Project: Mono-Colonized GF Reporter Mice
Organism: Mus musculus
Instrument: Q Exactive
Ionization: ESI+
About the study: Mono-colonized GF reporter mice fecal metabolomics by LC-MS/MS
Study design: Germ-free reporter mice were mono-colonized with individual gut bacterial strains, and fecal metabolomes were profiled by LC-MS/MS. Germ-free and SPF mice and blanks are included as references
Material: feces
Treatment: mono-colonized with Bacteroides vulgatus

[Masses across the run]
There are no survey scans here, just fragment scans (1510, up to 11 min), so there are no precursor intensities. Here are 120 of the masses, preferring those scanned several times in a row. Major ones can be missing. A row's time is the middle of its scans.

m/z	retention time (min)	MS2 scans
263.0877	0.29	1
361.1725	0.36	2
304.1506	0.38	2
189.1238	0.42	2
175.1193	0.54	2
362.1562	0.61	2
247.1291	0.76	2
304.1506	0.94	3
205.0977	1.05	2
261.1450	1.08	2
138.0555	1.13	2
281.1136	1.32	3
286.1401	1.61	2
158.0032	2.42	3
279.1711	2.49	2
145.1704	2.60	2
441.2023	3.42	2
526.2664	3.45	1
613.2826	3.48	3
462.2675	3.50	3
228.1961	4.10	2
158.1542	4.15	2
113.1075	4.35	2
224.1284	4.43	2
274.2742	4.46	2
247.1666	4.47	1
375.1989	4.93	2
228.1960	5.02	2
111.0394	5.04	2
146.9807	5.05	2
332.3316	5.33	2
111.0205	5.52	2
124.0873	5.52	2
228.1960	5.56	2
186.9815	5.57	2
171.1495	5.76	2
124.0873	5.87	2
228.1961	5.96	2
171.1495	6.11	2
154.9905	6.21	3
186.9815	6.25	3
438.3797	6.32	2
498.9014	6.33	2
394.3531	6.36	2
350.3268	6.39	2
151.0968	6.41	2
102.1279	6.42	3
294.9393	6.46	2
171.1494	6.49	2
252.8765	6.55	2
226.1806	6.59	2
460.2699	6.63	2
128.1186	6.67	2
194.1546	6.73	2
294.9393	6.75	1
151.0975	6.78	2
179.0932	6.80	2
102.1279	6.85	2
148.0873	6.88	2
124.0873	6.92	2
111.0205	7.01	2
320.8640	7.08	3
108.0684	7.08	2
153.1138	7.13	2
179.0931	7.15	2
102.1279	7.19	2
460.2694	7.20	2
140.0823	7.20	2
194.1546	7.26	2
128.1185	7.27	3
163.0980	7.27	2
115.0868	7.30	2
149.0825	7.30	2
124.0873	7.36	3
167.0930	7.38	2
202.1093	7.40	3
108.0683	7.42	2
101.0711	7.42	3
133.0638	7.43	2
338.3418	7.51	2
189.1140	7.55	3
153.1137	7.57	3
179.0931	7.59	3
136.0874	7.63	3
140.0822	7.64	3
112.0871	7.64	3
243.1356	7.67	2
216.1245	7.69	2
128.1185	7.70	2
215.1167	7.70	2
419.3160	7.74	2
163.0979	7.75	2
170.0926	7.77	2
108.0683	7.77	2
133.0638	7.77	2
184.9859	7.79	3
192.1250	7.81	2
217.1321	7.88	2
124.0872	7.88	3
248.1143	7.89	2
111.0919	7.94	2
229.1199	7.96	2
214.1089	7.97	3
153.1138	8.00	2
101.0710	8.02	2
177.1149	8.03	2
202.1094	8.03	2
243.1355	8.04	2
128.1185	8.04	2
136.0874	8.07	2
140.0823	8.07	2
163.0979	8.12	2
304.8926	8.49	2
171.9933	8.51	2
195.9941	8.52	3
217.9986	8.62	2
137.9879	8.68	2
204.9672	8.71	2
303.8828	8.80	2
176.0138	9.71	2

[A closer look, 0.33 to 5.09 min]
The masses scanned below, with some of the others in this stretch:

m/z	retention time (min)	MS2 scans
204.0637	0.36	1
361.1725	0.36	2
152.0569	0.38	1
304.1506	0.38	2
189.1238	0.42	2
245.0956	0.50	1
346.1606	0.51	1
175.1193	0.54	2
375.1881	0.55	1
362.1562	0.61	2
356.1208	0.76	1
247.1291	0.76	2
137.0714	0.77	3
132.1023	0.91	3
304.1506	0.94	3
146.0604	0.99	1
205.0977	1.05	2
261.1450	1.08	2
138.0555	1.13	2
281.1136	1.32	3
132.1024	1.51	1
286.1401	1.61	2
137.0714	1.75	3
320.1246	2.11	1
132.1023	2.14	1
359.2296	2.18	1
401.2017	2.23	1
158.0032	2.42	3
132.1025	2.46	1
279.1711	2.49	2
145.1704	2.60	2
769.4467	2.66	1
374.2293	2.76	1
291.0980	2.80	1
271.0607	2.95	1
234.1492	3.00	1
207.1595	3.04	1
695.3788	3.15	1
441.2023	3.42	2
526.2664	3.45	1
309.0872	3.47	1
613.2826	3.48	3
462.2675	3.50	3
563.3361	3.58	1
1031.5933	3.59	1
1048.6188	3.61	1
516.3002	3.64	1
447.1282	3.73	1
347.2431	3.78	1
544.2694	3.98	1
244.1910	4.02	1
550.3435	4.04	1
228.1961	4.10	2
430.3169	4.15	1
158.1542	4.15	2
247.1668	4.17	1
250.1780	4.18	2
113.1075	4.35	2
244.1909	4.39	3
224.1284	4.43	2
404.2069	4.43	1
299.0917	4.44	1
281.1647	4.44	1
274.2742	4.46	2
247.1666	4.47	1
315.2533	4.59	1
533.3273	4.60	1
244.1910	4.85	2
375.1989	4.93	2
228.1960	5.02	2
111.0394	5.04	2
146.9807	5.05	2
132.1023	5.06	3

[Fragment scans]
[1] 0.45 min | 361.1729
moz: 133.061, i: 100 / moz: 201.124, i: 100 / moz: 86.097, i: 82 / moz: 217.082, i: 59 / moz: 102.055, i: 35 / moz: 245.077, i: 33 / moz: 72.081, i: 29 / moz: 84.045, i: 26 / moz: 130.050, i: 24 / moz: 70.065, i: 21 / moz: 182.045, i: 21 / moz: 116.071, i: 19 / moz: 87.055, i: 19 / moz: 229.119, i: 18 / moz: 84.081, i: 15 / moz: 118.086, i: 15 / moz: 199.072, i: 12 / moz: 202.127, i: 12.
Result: Likely formula C14H24N4O7 ([M+H]+, ion C14H25N4O7+). Estimated probability 0.93.
Peak formulas, by exact mass:
70.065 = C4H8N+
72.081 = C4H10N+
84.045 = C4H6NO+
84.081 = C5H10N+
86.097 = C5H12N+
87.055 = C3H7N2O+
102.055 = C4H8NO2+
116.071 = C5H10NO2+
118.086 = C5H12NO2+
130.050 = C5H8NO3+
133.061 = C4H9N2O3+
182.045 = C8H8NO4+
199.072 = C8H11N2O4+
201.124 = C9H17N2O3+
217.082 = C8H13N2O5+
229.119 = C10H17N2O4+
245.077 = C9H13N2O6+

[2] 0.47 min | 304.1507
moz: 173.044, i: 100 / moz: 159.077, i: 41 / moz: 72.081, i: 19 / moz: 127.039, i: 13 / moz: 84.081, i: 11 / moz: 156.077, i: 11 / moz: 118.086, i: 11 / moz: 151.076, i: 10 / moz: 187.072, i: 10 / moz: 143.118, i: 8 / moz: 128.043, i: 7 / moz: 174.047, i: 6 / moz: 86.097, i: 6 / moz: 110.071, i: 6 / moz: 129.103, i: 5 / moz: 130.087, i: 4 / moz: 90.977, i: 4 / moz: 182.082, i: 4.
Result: Likely formula C12H21N3O6 ([M+H]+, ion C12H22N3O6+). Estimated probability 0.96.
Peak formulas, by exact mass:
72.081 = C4H10N+
84.081 = C5H10N+
86.097 = C5H12N+
110.071 = C5H8N3+
118.086 = C5H12NO2+
127.039 = C6H7O3+
129.103 = C6H13N2O+
130.087 = C6H12NO2+
143.118 = C7H15N2O+
151.076 = C9H11O2+
156.077 = C6H10N3O2+
159.077 = C6H11N2O3+
173.044 = C5H7N3O4+•
187.072 = C7H11N2O4+

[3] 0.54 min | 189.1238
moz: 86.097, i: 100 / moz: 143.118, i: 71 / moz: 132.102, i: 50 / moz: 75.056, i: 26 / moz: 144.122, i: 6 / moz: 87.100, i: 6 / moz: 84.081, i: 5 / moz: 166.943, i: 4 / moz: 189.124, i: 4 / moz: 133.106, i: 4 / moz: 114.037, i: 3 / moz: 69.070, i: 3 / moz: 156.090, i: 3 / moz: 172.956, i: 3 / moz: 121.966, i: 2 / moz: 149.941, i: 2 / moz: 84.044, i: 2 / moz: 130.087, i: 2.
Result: Composition C8H17N2O3+; not identified further. Estimated probability 1.00. Class: Carboxylic acids and derivatives.
Peak formulas, by exact mass:
75.056 = C2H7N2O+
84.081 = C5H10N+
86.097 = C5H12N+
132.102 = C6H14NO2+ loss of C2H3NO
143.118 = C7H15N2O+ loss of CH2O2
189.124 = precursor

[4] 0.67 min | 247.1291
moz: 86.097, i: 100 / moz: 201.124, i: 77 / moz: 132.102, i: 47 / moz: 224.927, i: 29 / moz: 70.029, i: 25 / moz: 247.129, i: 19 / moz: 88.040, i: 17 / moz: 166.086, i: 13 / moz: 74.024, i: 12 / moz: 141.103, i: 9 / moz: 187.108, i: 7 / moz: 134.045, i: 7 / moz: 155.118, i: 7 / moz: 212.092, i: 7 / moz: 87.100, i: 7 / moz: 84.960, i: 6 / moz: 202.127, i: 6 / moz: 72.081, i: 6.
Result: Likely formula C10H18N2O5 ([M+H]+, ion C10H19N2O5+). Estimated probability 0.96.
Peak formulas, by exact mass:
70.029 = C3H4NO+
72.081 = C4H10N+
74.024 = C2H4NO2+
86.097 = C5H12N+
88.040 = C3H6NO2+
132.102 = C6H14NO2+
134.045 = C4H8NO4+
141.103 = C7H13N2O+
155.118 = C8H15N2O+ loss of C2H4O4
166.086 = C9H12NO2+
187.108 = C8H15N2O3+ loss of C2H4O2
201.124 = C9H17N2O3+ loss of CH2O2
212.092 = C10H14NO4+ loss of H2O + NH3
247.129 = precursor
Candidates for C10H18N2O5 [M+H]+, with the chance of each:
beta-Aspartylleucine, CC(C)CC(NC(=O)CC(N)C(=O)O)C(=O)O, p=0.43
Asp-Ile, CCC(C)C(NC(=O)C(N)CC(=O)O)C(=O)O, p=0.03
something else, p=0.54

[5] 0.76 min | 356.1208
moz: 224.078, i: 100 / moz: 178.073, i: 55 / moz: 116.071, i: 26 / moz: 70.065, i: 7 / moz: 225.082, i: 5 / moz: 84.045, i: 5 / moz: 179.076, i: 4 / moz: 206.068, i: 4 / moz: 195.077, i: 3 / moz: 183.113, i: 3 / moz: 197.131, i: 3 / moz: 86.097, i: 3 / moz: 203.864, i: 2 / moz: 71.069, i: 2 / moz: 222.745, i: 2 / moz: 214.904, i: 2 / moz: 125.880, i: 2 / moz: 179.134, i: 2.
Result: Likely formula C13H17N5O7 ([M+H]+, ion C13H18N5O7+). Estimated probability 0.96. Class: Purine nucleosides.
Peak formulas, by exact mass:
70.065 = C4H8N+
84.045 = C4H6NO+
116.071 = C5H10NO2+
178.073 = C7H8N5O+
224.078 = C8H10N5O3+
Candidates for C13H17N5O7 [M+H]+, with the chance of each:
CC(Nc1nc(O)c2ncn(C3OC(CO)C(O)C3O)c2n1)C(=O)O, p=0.39
CC(C(=O)O)C12N=CN(C3OC(CO)C(O)C3O)C1=NC(=N)NC2=O, p=0.04
something else, p=0.57

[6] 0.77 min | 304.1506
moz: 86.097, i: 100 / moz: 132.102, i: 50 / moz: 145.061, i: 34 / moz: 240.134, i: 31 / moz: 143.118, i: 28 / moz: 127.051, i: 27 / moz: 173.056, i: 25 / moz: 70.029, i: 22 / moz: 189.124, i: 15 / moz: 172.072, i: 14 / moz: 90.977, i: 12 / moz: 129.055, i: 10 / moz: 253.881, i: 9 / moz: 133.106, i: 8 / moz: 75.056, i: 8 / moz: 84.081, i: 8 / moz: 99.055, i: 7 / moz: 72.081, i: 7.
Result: Likely formula C12H21N3O6 ([M+H]+, ion C12H22N3O6+). Estimated probability 0.98.
Peak formulas, by exact mass:
70.029 = C3H4NO+
72.081 = C4H10N+
75.056 = C2H7N2O+
84.081 = C5H10N+
86.097 = C5H12N+
99.055 = C4H7N2O+
127.051 = C5H7N2O2+
129.055 = C6H9O3+
132.102 = C6H14NO2+
143.118 = C7H15N2O+
145.061 = C5H9N2O3+
172.072 = C6H10N3O3+
173.056 = C6H9N2O4+
189.124 = C8H17N2O3+
240.134 = C11H18N3O3+ loss of CH2O2 + H2O
Candidates for C12H21N3O6 [M+H]+, with the chance of each:
Asp-Gly-Ile, CCC(C)C(NC(=O)CNC(=O)C(N)CC(=O)O)C(=O)O, p=0.12
Asp-Gly-Leu, CC(C)CC(NC(=O)CNC(=O)C(N)CC(=O)O)C(=O)O, p=0.05
Gly-Asp-Ile, CCC(C)C(NC(=O)C(CC(=O)O)NC(=O)CN)C(=O)O, p=0.03
something else, p=0.80

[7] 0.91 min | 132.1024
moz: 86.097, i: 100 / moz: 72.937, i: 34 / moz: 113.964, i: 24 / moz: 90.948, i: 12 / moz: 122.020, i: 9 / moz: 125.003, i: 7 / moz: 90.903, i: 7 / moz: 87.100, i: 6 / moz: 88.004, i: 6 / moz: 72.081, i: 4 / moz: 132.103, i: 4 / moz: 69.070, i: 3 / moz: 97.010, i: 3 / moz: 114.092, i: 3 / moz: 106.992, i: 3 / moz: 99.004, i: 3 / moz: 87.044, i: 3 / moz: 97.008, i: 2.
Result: Composition C6H14NO2+; not identified further. Estimated probability 1.00. Class: Carboxylic acids and derivatives. Possibly formed in the source.
Peak formulas, by exact mass:
72.081 = C4H10N+ loss of C2H4O2
86.097 = C5H12N+ loss of CH2O2
132.103 = precursor

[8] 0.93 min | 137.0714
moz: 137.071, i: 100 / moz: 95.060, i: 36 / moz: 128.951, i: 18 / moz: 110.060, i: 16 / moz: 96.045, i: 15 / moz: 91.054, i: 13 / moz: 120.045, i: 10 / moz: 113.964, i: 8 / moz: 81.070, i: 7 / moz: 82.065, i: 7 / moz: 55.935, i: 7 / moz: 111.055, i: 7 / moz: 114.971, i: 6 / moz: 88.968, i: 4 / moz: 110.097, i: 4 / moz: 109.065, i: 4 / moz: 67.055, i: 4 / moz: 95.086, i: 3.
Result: Composition C7H9N2O+; not identified further. Estimated probability 0.91.
Peak formulas, by exact mass:
67.055 = C5H7+ loss of C2H2N2O
81.070 = C6H9+ loss of CN2O
82.065 = C5H8N+ loss of C2HNO
95.060 = C5H7N2+ loss of C2H2O
96.045 = C5H6NO+ loss of C2H3N
110.060 = C6H8NO+ loss of HCN
111.055 = C5H7N2O+ loss of C2H2
120.045 = C7H6NO+ loss of NH3
137.071 = precursor

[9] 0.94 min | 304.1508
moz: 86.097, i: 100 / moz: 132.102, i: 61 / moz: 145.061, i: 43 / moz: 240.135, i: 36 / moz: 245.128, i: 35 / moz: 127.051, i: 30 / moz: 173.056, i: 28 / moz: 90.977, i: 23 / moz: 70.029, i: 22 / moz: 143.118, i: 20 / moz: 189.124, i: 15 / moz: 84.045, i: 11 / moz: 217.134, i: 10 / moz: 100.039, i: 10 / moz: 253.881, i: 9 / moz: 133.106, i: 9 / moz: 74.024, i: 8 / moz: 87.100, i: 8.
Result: Likely formula C12H21N3O6 ([M+H]+, ion C12H22N3O6+). Estimated probability 0.95. Class: Polypeptides.
Peak formulas, by exact mass:
70.029 = C3H4NO+
74.024 = C2H4NO2+
84.045 = C4H6NO+
86.097 = C5H12N+
100.039 = C4H6NO2+
127.051 = C5H7N2O2+
132.102 = C6H14NO2+
143.118 = C7H15N2O+
145.061 = C5H9N2O3+
173.056 = C6H9N2O4+
189.124 = C8H17N2O3+
240.135 = C11H18N3O3+ loss of CH2O2 + H2O
Candidates for C12H21N3O6 [M+H]+, with the chance of each:
Asp-Gly-Leu, CC(C)CC(NC(=O)CNC(=O)C(N)CC(=O)O)C(=O)O, p=0.16
Asp-Gly-Ile, CCC(C)C(NC(=O)CNC(=O)C(N)CC(=O)O)C(=O)O, p=0.09
something else, p=0.75

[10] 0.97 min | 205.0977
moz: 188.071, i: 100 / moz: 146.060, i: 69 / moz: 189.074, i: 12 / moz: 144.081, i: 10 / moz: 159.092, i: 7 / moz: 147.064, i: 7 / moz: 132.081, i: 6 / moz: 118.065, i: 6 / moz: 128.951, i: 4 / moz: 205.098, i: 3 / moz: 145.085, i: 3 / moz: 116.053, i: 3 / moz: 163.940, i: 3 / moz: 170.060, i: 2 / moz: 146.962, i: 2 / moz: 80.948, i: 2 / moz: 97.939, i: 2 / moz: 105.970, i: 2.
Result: [M+H]+, C11H12N2O2, NC(Cc1c[nH]c2ccccc12)C(=O)O, Tryptophan [level 2] Ambiguous: O=C(O)CNCc1c[nH]c2ccccc12 fits too. Belongs to Organoheterocyclic compounds / Indoles and derivatives.
Peak formulas, by exact mass:
118.065 = C8H8N+ loss of C3H5NO2
132.081 = C9H10N+ loss of C2H3NO2
144.081 = C10H10N+ loss of CH3NO2
146.060 = C9H8NO+ loss of C2H5NO
159.092 = C10H11N2+ loss of CH2O2
170.060 = C11H8NO+ loss of H2O + NH3
188.071 = C11H10NO2+ loss of NH3
205.098 = precursor

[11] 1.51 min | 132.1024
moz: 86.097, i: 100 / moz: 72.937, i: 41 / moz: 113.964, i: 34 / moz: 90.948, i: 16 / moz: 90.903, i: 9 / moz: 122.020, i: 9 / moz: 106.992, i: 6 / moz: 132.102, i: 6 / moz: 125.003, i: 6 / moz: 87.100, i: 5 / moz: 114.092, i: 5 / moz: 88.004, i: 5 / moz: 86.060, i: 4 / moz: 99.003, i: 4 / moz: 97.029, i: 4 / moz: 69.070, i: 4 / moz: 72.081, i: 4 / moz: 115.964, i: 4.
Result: Likely formula C6H13NO2 ([M+H]+, ion C6H14NO2+). Estimated probability 0.97. Class: Carboxylic acids and derivatives.
Peak formulas, by exact mass:
86.060 = C4H8NO+ loss of C2H6O
86.097 = C5H12N+ loss of CH2O2
114.092 = C6H12NO+ loss of H2O
132.102 = precursor
Candidates for C6H13NO2 [M+H]+, with the chance of each:
Leucine, CC(C)CC(N)C(=O)O, p=0.29
Isoleucine, CCC(C)C(N)C(=O)O, p=0.12
Norleucine, CCCCC(N)C(=O)O, p=0.05
something else, p=0.54

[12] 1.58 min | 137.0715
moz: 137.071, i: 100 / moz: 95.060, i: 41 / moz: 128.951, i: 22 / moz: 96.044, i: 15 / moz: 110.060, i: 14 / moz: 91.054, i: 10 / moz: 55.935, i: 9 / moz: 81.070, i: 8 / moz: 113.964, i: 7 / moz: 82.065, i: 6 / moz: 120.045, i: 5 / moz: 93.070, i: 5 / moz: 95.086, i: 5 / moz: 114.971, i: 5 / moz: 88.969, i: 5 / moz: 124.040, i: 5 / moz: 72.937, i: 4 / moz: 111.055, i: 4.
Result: Composition C7H9N2O+; not identified further. Estimated probability 0.91.
Peak formulas, by exact mass:
81.070 = C6H9+ loss of CN2O
82.065 = C5H8N+ loss of C2HNO
95.060 = C5H7N2+ loss of C2H2O
96.044 = C5H6NO+ loss of C2H3N
110.060 = C6H8NO+ loss of HCN
111.055 = C5H7N2O+ loss of C2H2
120.045 = C7H6NO+ loss of NH3
137.071 = precursor

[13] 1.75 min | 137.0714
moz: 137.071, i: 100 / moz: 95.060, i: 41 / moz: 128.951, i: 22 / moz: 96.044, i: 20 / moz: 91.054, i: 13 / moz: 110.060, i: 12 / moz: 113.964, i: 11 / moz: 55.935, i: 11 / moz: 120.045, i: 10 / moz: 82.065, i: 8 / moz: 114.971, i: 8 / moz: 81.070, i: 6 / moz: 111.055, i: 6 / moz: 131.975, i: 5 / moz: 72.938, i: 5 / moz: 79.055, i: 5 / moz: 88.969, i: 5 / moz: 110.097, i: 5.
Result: Composition C7H9N2O+; not identified further. Estimated probability 0.91.
Peak formulas, by exact mass:
79.055 = C6H7+ loss of CH2N2O
81.070 = C6H9+ loss of CN2O
82.065 = C5H8N+ loss of C2HNO
95.060 = C5H7N2+ loss of C2H2O
96.044 = C5H6NO+ loss of C2H3N
110.060 = C6H8NO+ loss of HCN
111.055 = C5H7N2O+ loss of C2H2
120.045 = C7H6NO+ loss of NH3
137.071 = precursor

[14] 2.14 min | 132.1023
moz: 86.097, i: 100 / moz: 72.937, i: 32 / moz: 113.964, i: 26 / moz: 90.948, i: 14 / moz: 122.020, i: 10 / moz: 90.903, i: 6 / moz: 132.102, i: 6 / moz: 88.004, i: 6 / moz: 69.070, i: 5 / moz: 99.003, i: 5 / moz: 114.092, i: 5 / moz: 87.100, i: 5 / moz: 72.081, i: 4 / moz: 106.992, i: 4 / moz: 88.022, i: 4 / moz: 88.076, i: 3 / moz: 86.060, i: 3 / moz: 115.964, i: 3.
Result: Likely formula C6H13NO2 ([M+H]+, ion C6H14NO2+). Estimated probability 0.98. Class: Carboxylic acids and derivatives.
Peak formulas, by exact mass:
69.070 = C5H9+ loss of CH5NO2
72.081 = C4H10N+ loss of C2H4O2
86.097 = C5H12N+ loss of CH2O2
114.092 = C6H12NO+ loss of H2O
132.102 = precursor
Candidates for C6H13NO2 [M+H]+, with the chance of each:
Leucine, CC(C)CC(N)C(=O)O, p=0.29
Isoleucine, CCC(C)C(N)C(=O)O, p=0.12
Norleucine, CCCCC(N)C(=O)O, p=0.05
something else, p=0.54

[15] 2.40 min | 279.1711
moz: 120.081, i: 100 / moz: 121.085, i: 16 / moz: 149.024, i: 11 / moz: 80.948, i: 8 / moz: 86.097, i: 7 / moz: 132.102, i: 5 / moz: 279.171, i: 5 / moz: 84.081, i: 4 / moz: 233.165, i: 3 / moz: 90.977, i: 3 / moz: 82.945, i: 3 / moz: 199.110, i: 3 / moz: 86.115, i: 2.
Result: H-Phe-Leu-OH, C15H22N2O3, [M+H]+, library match (level 2). SMILES c1ccccc1CC(N)C(=O)NC(CC(C)C)C(=O)O Alternative with the same formula: Phenylalanylisoleucine (CCC(C)C(NC(=O)C(N)Cc1ccccc1)C(=O)O). Class: Carboxylic acids and derivatives.
Peak formulas, by exact mass:
84.081 = C5H10N+
86.097 = C5H12N+
120.081 = C8H10N+
132.102 = C6H14NO2+
233.165 = C14H21N2O+ loss of CH2O2
279.171 = precursor

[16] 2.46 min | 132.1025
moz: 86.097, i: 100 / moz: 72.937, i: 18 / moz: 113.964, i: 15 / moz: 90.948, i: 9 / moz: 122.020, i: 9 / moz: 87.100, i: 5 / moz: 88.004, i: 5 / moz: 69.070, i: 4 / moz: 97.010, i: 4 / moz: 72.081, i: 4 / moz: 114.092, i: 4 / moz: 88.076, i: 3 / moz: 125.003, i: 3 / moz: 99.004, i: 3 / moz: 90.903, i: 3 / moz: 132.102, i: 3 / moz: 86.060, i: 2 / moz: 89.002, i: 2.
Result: Likely formula C6H13NO2 ([M+H]+, ion C6H14NO2+). Estimated probability 0.98. Class: Carboxylic acids and derivatives.
Peak formulas, by exact mass:
69.070 = C5H9+ loss of CH5NO2
86.097 = C5H12N+ loss of CH2O2
132.102 = precursor
Candidates for C6H13NO2 [M+H]+, with the chance of each:
Leucine, CC(C)CC(N)C(=O)O, p=0.29
Isoleucine, CCC(C)C(N)C(=O)O, p=0.12
Norleucine, CCCCC(N)C(=O)O, p=0.05
something else, p=0.54

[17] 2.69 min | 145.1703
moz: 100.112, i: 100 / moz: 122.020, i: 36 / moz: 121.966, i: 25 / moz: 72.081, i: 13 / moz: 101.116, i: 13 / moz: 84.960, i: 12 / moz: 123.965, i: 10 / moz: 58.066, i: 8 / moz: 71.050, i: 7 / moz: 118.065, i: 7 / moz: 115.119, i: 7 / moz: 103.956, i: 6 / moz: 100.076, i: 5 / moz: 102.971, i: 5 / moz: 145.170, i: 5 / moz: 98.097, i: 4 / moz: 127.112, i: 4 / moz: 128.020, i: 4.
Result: Likely formula C8H20N2 ([M+H]+, ion C8H21N2+). Estimated probability 0.92. Class: Organonitrogen compounds.
Peak formulas, by exact mass:
58.066 = C3H8N+ loss of C5H13N
72.081 = C4H10N+ loss of C4H11N
100.112 = C6H14N+ loss of C2H7N
145.170 = precursor

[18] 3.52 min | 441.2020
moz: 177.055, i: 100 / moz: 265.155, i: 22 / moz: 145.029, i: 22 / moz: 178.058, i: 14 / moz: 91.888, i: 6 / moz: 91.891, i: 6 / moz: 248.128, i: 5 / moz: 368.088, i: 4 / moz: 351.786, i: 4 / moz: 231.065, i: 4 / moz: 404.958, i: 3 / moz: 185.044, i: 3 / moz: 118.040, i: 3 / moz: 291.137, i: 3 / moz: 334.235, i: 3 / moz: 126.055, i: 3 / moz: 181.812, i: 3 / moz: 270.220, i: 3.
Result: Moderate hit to Diferuloyl putrescine, COc1cc(C=CC(=O)NCCCCNC(=O)C=Cc2ccc(O)c(OC)c2)ccc1O; C24H28N2O6 as [M+H]+. The formula is firmer than the structure. Compound class: Phenols.
Peak formulas, by exact mass:
145.029 = C9H5O2+
177.055 = C10H9O3+
248.128 = C14H18NO3+
265.155 = C14H21N2O3+

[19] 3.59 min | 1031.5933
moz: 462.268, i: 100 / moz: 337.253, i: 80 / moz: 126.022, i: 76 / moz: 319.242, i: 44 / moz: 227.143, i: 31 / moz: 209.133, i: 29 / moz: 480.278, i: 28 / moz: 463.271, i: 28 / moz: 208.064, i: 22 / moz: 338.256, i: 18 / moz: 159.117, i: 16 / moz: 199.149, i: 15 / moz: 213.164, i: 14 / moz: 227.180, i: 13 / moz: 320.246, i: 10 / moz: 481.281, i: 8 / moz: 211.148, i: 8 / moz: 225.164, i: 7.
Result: Composition C52H91N2O14S2+; not identified further. Estimated probability 1.00. Class: Steroids and steroid derivatives.
Peak formulas, by exact mass:
126.022 = C2H8NO3S+
159.117 = C12H15+
199.149 = C15H19+
208.064 = C7H14NO4S+
211.148 = C16H19+
213.164 = C16H21+
225.164 = C17H21+
227.143 = C16H19O+
227.180 = C17H23+
462.268 = C26H40NO4S+

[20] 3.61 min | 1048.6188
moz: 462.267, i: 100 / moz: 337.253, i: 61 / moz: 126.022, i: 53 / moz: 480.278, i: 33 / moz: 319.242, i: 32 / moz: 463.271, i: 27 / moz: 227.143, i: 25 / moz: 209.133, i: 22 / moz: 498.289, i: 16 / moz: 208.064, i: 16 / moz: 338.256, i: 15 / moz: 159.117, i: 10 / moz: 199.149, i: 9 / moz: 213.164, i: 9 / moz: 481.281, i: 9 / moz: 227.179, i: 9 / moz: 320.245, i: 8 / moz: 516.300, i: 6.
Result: Likely Taurocholic acid, CC(CCC(=O)NCCS(=O)(=O)O)C1CCC2C3C(O)CC4CC(O)CCC4(C)C3CC(O)C12C or a close isomer (C26H45NO7S, [2M+NH4]+). Estimated probability 0.75. Class: Steroids and steroid derivatives. This ion alone may not settle the call.
Peak formulas, by exact mass:
126.022 = C2H8NO3S+
159.117 = C12H15+
199.149 = C15H19+
208.064 = C7H14NO4S+
213.164 = C16H21+
227.143 = C16H19O+
227.179 = C17H23+

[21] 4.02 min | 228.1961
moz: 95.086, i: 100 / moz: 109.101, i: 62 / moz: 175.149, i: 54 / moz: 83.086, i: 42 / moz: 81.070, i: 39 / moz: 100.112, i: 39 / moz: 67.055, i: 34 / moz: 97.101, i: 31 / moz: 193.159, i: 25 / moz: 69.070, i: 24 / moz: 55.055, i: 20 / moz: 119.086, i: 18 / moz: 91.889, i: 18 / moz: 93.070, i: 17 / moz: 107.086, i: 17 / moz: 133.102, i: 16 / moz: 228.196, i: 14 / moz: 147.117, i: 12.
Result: Composition C13H26NO2+; not identified further. Estimated probability 1.00. Class: Fatty Acyls.
Peak formulas, by exact mass:
55.055 = C4H7+
67.055 = C5H7+
69.070 = C5H9+
81.070 = C6H9+
83.086 = C6H11+
93.070 = C7H9+
95.086 = C7H11+
97.101 = C7H13+
100.112 = C6H14N+
107.086 = C8H11+
109.101 = C8H13+
119.086 = C9H11+
133.102 = C10H13+
147.117 = C11H15+
175.149 = C13H19+ loss of 2 H2O + NH3
193.159 = C13H21O+ loss of H2O + NH3
228.196 = precursor

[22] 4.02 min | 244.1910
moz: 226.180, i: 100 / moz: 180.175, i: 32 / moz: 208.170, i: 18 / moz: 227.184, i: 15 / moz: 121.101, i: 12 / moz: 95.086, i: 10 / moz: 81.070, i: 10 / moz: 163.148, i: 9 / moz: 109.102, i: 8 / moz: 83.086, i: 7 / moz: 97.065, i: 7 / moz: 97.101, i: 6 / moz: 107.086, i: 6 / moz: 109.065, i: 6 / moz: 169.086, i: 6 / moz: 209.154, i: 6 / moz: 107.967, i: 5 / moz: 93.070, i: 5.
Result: Likely formula C13H25NO3 ([M+H]+, ion C13H26NO3+). Estimated probability 0.94. Class: Fatty Acyls.
Peak formulas, by exact mass:
81.070 = C6H9+
83.086 = C6H11+
93.070 = C7H9+
95.086 = C7H11+
97.065 = C6H9O+
97.101 = C7H13+
107.086 = C8H11+
109.065 = C7H9O+
109.102 = C8H13+
121.101 = C9H13+
163.148 = C12H19+
180.175 = C12H22N+ loss of CH2O2 + H2O
208.170 = C13H22NO+ loss of 2 H2O
209.154 = C13H21O2+ loss of H2O + NH3
226.180 = C13H24NO2+ loss of H2O
Candidates for C13H25NO3 [M+H]+, with the chance of each:
13-amino-13-oxotridecanoic acid, NC(=O)CCCCCCCCCCCC(=O)O (in silico), p=0.21
something else, p=0.79

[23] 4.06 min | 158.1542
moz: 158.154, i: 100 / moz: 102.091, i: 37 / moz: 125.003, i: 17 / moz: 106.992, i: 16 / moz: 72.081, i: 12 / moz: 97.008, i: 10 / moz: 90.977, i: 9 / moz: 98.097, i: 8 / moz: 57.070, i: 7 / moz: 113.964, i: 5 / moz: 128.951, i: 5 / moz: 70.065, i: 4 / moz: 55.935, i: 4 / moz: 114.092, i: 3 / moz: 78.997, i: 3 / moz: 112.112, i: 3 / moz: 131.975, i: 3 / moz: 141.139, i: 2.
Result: Composition C9H20NO+; not identified further. Estimated probability 1.00.
Peak formulas, by exact mass:
57.070 = C4H9+
70.065 = C4H8N+ loss of C5H12O
72.081 = C4H10N+ loss of C5H10O
98.097 = C6H12N+ loss of C3H8O
102.091 = C5H12NO+ loss of C4H8
112.112 = C7H14N+ loss of C2H6O
114.092 = C6H12NO+ loss of C3H8
158.154 = precursor

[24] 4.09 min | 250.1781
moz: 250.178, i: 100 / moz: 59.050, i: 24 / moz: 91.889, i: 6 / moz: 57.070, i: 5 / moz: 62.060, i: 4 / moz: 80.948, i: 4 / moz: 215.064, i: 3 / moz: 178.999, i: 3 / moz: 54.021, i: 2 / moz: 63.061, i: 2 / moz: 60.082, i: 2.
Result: Composition C13H25NNaO2+; not identified further. This ion alone may not settle the call. Estimated probability 0.96.
Peak formulas, by exact mass:
57.070 = C4H9+
59.050 = C3H7O+
60.082 = C3H10N+
62.060 = C2H8NO+
250.178 = precursor

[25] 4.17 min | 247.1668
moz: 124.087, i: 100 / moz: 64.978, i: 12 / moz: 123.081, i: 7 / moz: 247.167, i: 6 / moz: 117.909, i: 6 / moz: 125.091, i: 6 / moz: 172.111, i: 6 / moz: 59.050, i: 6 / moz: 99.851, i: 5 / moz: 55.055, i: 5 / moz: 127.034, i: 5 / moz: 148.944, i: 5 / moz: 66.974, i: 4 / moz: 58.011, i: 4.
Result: Composition C12H19N6+; not identified further. Estimated probability 0.92.
Peak formulas, by exact mass:
55.055 = C4H7+
124.087 = C6H10N3+
247.167 = precursor

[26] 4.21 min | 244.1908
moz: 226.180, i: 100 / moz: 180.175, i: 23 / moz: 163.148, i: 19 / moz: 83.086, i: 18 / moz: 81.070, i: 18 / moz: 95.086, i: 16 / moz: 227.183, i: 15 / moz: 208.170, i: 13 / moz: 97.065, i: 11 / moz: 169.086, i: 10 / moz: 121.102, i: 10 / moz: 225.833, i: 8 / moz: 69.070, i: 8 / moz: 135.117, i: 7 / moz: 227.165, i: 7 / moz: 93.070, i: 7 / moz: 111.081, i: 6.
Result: Likely formula C13H25NO3 ([M+H]+, ion C13H26NO3+). Estimated probability 0.95. Class: Fatty Acyls.
Peak formulas, by exact mass:
69.070 = C5H9+
81.070 = C6H9+
83.086 = C6H11+
93.070 = C7H9+
95.086 = C7H11+
97.065 = C6H9O+
111.081 = C7H11O+
121.102 = C9H13+
135.117 = C10H15+
163.148 = C12H19+
180.175 = C12H22N+ loss of CH2O2 + H2O
208.170 = C13H22NO+ loss of 2 H2O
226.180 = C13H24NO2+ loss of H2O
227.165 = C13H23O3+ loss of NH3
Candidates for C13H25NO3 [M+H]+, with the chance of each:
13-amino-13-oxotridecanoic acid, NC(=O)CCCCCCCCCCCC(=O)O (in silico), p=0.21
something else, p=0.79

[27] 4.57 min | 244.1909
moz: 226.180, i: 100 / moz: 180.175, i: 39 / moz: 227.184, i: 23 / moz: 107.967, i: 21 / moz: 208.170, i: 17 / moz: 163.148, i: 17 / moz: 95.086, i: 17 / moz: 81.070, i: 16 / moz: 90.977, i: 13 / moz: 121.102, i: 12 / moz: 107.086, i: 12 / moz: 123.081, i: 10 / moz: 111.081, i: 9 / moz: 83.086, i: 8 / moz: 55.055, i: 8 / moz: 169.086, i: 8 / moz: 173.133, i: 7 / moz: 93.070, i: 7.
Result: Likely formula C13H25NO3 ([M+H]+, ion C13H26NO3+). Estimated probability 0.95. Class: Fatty Acyls.
Peak formulas, by exact mass:
55.055 = C4H7+
81.070 = C6H9+
83.086 = C6H11+
93.070 = C7H9+
95.086 = C7H11+
107.086 = C8H11+
111.081 = C7H11O+
121.102 = C9H13+
123.081 = C8H11O+
163.148 = C12H19+
173.133 = C13H17+
180.175 = C12H22N+ loss of CH2O2 + H2O
208.170 = C13H22NO+ loss of 2 H2O
226.180 = C13H24NO2+ loss of H2O
Candidates for C13H25NO3 [M+H]+, with the chance of each:
13-amino-13-oxotridecanoic acid, NC(=O)CCCCCCCCCCCC(=O)O (in silico), p=0.13
N-Undecanoylglycine, CCCCCCCCCCC(=O)NCC(=O)O, p=0.05
something else, p=0.82

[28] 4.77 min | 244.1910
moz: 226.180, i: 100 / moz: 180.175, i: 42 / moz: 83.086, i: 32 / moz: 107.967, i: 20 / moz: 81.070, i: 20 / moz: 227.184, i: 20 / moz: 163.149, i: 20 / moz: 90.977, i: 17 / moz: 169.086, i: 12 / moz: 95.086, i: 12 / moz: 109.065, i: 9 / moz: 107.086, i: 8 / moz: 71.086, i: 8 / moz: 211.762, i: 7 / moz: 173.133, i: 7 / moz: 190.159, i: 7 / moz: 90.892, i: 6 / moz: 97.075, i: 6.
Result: Likely formula C13H25NO3 ([M+H]+, ion C13H26NO3+). Estimated probability 0.94. Class: Fatty Acyls.
Peak formulas, by exact mass:
71.086 = C5H11+
81.070 = C6H9+
83.086 = C6H11+
95.086 = C7H11+
107.086 = C8H11+
109.065 = C7H9O+
163.149 = C12H19+
173.133 = C13H17+
180.175 = C12H22N+ loss of CH2O2 + H2O
190.159 = C13H20N+ loss of 3 H2O
226.180 = C13H24NO2+ loss of H2O
Candidates for C13H25NO3 [M+H]+, with the chance of each:
13-amino-13-oxotridecanoic acid, NC(=O)CCCCCCCCCCCC(=O)O (in silico), p=0.13
N-Undecanoylglycine, CCCCCCCCCCC(=O)NCC(=O)O, p=0.05
something else, p=0.82

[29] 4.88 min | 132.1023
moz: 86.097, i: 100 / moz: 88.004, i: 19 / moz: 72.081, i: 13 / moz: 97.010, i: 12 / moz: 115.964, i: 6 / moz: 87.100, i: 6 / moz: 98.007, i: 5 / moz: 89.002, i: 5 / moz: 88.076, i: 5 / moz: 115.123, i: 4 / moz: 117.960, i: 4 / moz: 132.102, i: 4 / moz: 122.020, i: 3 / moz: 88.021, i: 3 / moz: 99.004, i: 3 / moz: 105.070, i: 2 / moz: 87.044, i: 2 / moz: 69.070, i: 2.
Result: Likely formula C6H13NO2 ([M+H]+, ion C6H14NO2+). Estimated probability 0.97. Class: Carboxylic acids and derivatives.
Peak formulas, by exact mass:
72.081 = C4H10N+ loss of C2H4O2
86.097 = C5H12N+ loss of CH2O2
88.076 = C4H10NO+ loss of C2H4O
132.102 = precursor
Candidates for C6H13NO2 [M+H]+, with the chance of each:
Leucine, CC(C)CC(N)C(=O)O, p=0.13
Isoleucine, CCC(C)C(N)C(=O)O, p=0.06
Norleucine, CCCCC(N)C(=O)O, p=0.04
something else, p=0.77

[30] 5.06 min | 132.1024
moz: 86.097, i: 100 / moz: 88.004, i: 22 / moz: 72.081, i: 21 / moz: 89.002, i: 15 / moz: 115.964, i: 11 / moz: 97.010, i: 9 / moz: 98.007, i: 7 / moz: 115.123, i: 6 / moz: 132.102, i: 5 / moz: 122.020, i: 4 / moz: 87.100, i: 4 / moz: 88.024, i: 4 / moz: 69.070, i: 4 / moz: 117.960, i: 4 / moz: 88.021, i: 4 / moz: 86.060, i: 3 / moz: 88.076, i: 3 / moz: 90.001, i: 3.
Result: Likely formula C6H13NO2 ([M+H]+, ion C6H14NO2+). Estimated probability 0.97. Class: Carboxylic acids and derivatives.
Peak formulas, by exact mass:
72.081 = C4H10N+ loss of C2H4O2
86.097 = C5H12N+ loss of CH2O2
132.102 = precursor
Candidates for C6H13NO2 [M+H]+, with the chance of each:
Leucine, CC(C)CC(N)C(=O)O, p=0.32
Isoleucine, CCC(C)C(N)C(=O)O, p=0.08
something else, p=0.60

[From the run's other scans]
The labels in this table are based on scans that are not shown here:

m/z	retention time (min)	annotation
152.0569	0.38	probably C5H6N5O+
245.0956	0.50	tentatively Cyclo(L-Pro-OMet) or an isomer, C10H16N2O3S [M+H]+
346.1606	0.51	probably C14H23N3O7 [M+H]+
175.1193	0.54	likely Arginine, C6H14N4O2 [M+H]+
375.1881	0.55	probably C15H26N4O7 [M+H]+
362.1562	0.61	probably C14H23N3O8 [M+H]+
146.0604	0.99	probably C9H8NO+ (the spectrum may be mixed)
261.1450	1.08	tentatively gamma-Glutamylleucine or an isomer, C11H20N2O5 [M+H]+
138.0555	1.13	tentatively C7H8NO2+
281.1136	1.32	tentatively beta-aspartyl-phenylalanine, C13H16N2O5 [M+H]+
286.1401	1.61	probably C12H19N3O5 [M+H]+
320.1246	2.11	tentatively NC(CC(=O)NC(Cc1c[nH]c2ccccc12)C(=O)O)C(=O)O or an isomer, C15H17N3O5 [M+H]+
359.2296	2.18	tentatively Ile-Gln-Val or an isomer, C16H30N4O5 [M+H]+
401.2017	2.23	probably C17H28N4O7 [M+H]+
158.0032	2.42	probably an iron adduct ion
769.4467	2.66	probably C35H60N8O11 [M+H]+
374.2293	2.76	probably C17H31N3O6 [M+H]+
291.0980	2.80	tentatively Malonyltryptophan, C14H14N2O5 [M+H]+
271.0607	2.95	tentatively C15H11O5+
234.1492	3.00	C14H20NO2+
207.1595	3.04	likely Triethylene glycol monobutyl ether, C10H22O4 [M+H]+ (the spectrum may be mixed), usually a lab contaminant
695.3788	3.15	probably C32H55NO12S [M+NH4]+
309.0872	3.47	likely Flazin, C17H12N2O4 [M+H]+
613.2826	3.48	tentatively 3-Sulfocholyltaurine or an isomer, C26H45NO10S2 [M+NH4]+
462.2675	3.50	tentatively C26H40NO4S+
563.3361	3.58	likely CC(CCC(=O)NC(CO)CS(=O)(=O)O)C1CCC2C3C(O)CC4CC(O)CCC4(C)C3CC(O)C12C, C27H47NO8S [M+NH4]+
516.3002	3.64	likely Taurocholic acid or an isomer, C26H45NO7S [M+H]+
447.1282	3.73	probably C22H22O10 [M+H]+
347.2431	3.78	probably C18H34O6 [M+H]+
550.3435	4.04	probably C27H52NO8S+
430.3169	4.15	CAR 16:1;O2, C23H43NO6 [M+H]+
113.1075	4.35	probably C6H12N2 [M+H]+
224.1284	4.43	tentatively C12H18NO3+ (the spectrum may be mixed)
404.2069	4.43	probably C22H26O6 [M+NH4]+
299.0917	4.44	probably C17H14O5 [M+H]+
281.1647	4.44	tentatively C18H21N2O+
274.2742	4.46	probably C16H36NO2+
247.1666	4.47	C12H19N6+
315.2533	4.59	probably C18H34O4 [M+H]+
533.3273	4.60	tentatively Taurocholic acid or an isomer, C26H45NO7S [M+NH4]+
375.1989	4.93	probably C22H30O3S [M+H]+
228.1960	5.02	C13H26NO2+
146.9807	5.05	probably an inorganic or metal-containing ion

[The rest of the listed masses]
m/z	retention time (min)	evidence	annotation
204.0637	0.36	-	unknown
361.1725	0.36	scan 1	probably C14H24N4O7 [M+H]+
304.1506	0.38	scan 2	probably C12H21N3O6 [M+H]+
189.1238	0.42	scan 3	C8H17N2O3+
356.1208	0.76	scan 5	probably C13H17N5O7 [M+H]+
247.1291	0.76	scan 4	probably C10H18N2O5 [M+H]+
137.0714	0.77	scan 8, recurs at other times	C7H9N2O+ (perhaps background, or a peak's tail)
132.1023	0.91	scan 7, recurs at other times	C6H14NO2+ (perhaps background, or a peak's tail)
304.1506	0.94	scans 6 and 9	probably C12H21N3O6 [M+H]+
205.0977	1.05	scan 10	putatively Tryptophan or an isomer, C11H12N2O2 [M+H]+
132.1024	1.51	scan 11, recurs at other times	probably C6H13NO2 [M+H]+ (perhaps background, or a peak's tail)
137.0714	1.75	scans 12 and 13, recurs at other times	C7H9N2O+ (perhaps background, or a peak's tail)
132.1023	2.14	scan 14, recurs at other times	probably C6H13NO2 [M+H]+ (perhaps background, or a peak's tail)
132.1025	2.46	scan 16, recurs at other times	probably C6H13NO2 [M+H]+ (perhaps background, or a peak's tail)
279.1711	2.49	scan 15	putatively H-Phe-Leu-OH or an isomer, C15H22N2O3 [M+H]+
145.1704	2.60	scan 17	probably C8H20N2 [M+H]+
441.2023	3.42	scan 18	tentatively Diferuloyl putrescine or an isomer, C24H28N2O6 [M+H]+
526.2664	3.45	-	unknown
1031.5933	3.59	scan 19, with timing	probably [2M+H]+ of the molecule that gives 516.3002 (likely Taurocholic acid or an isomer)
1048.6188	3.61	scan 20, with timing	probably [2M+NH4]+ of the molecule that gives 516.3002 (likely Taurocholic acid or an isomer)
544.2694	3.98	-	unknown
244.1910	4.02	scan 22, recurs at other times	probably C13H25NO3 [M+H]+ (perhaps background, or a peak's tail)
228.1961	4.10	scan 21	C13H26NO2+
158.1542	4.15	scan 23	C9H20NO+
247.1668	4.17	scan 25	C12H19N6+
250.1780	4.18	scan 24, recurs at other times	probably C13H25NNaO2+ (perhaps background, or a peak's tail)
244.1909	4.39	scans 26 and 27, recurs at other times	probably C13H25NO3 [M+H]+ (perhaps background, or a peak's tail)
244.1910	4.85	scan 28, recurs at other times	probably C13H25NO3 [M+H]+ (perhaps background, or a peak's tail)
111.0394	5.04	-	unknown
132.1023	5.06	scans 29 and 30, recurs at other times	probably C6H13NO2 [M+H]+ (perhaps background, or a peak's tail)

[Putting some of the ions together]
- At 3.64 min, 3 masses probably come from one molecule, likely Taurocholic acid or an isomer (C26H45NO7S): 516.3002 [M+H]+, 1031.5933 [2M+H]+ and 1048.6188 [2M+NH4]+.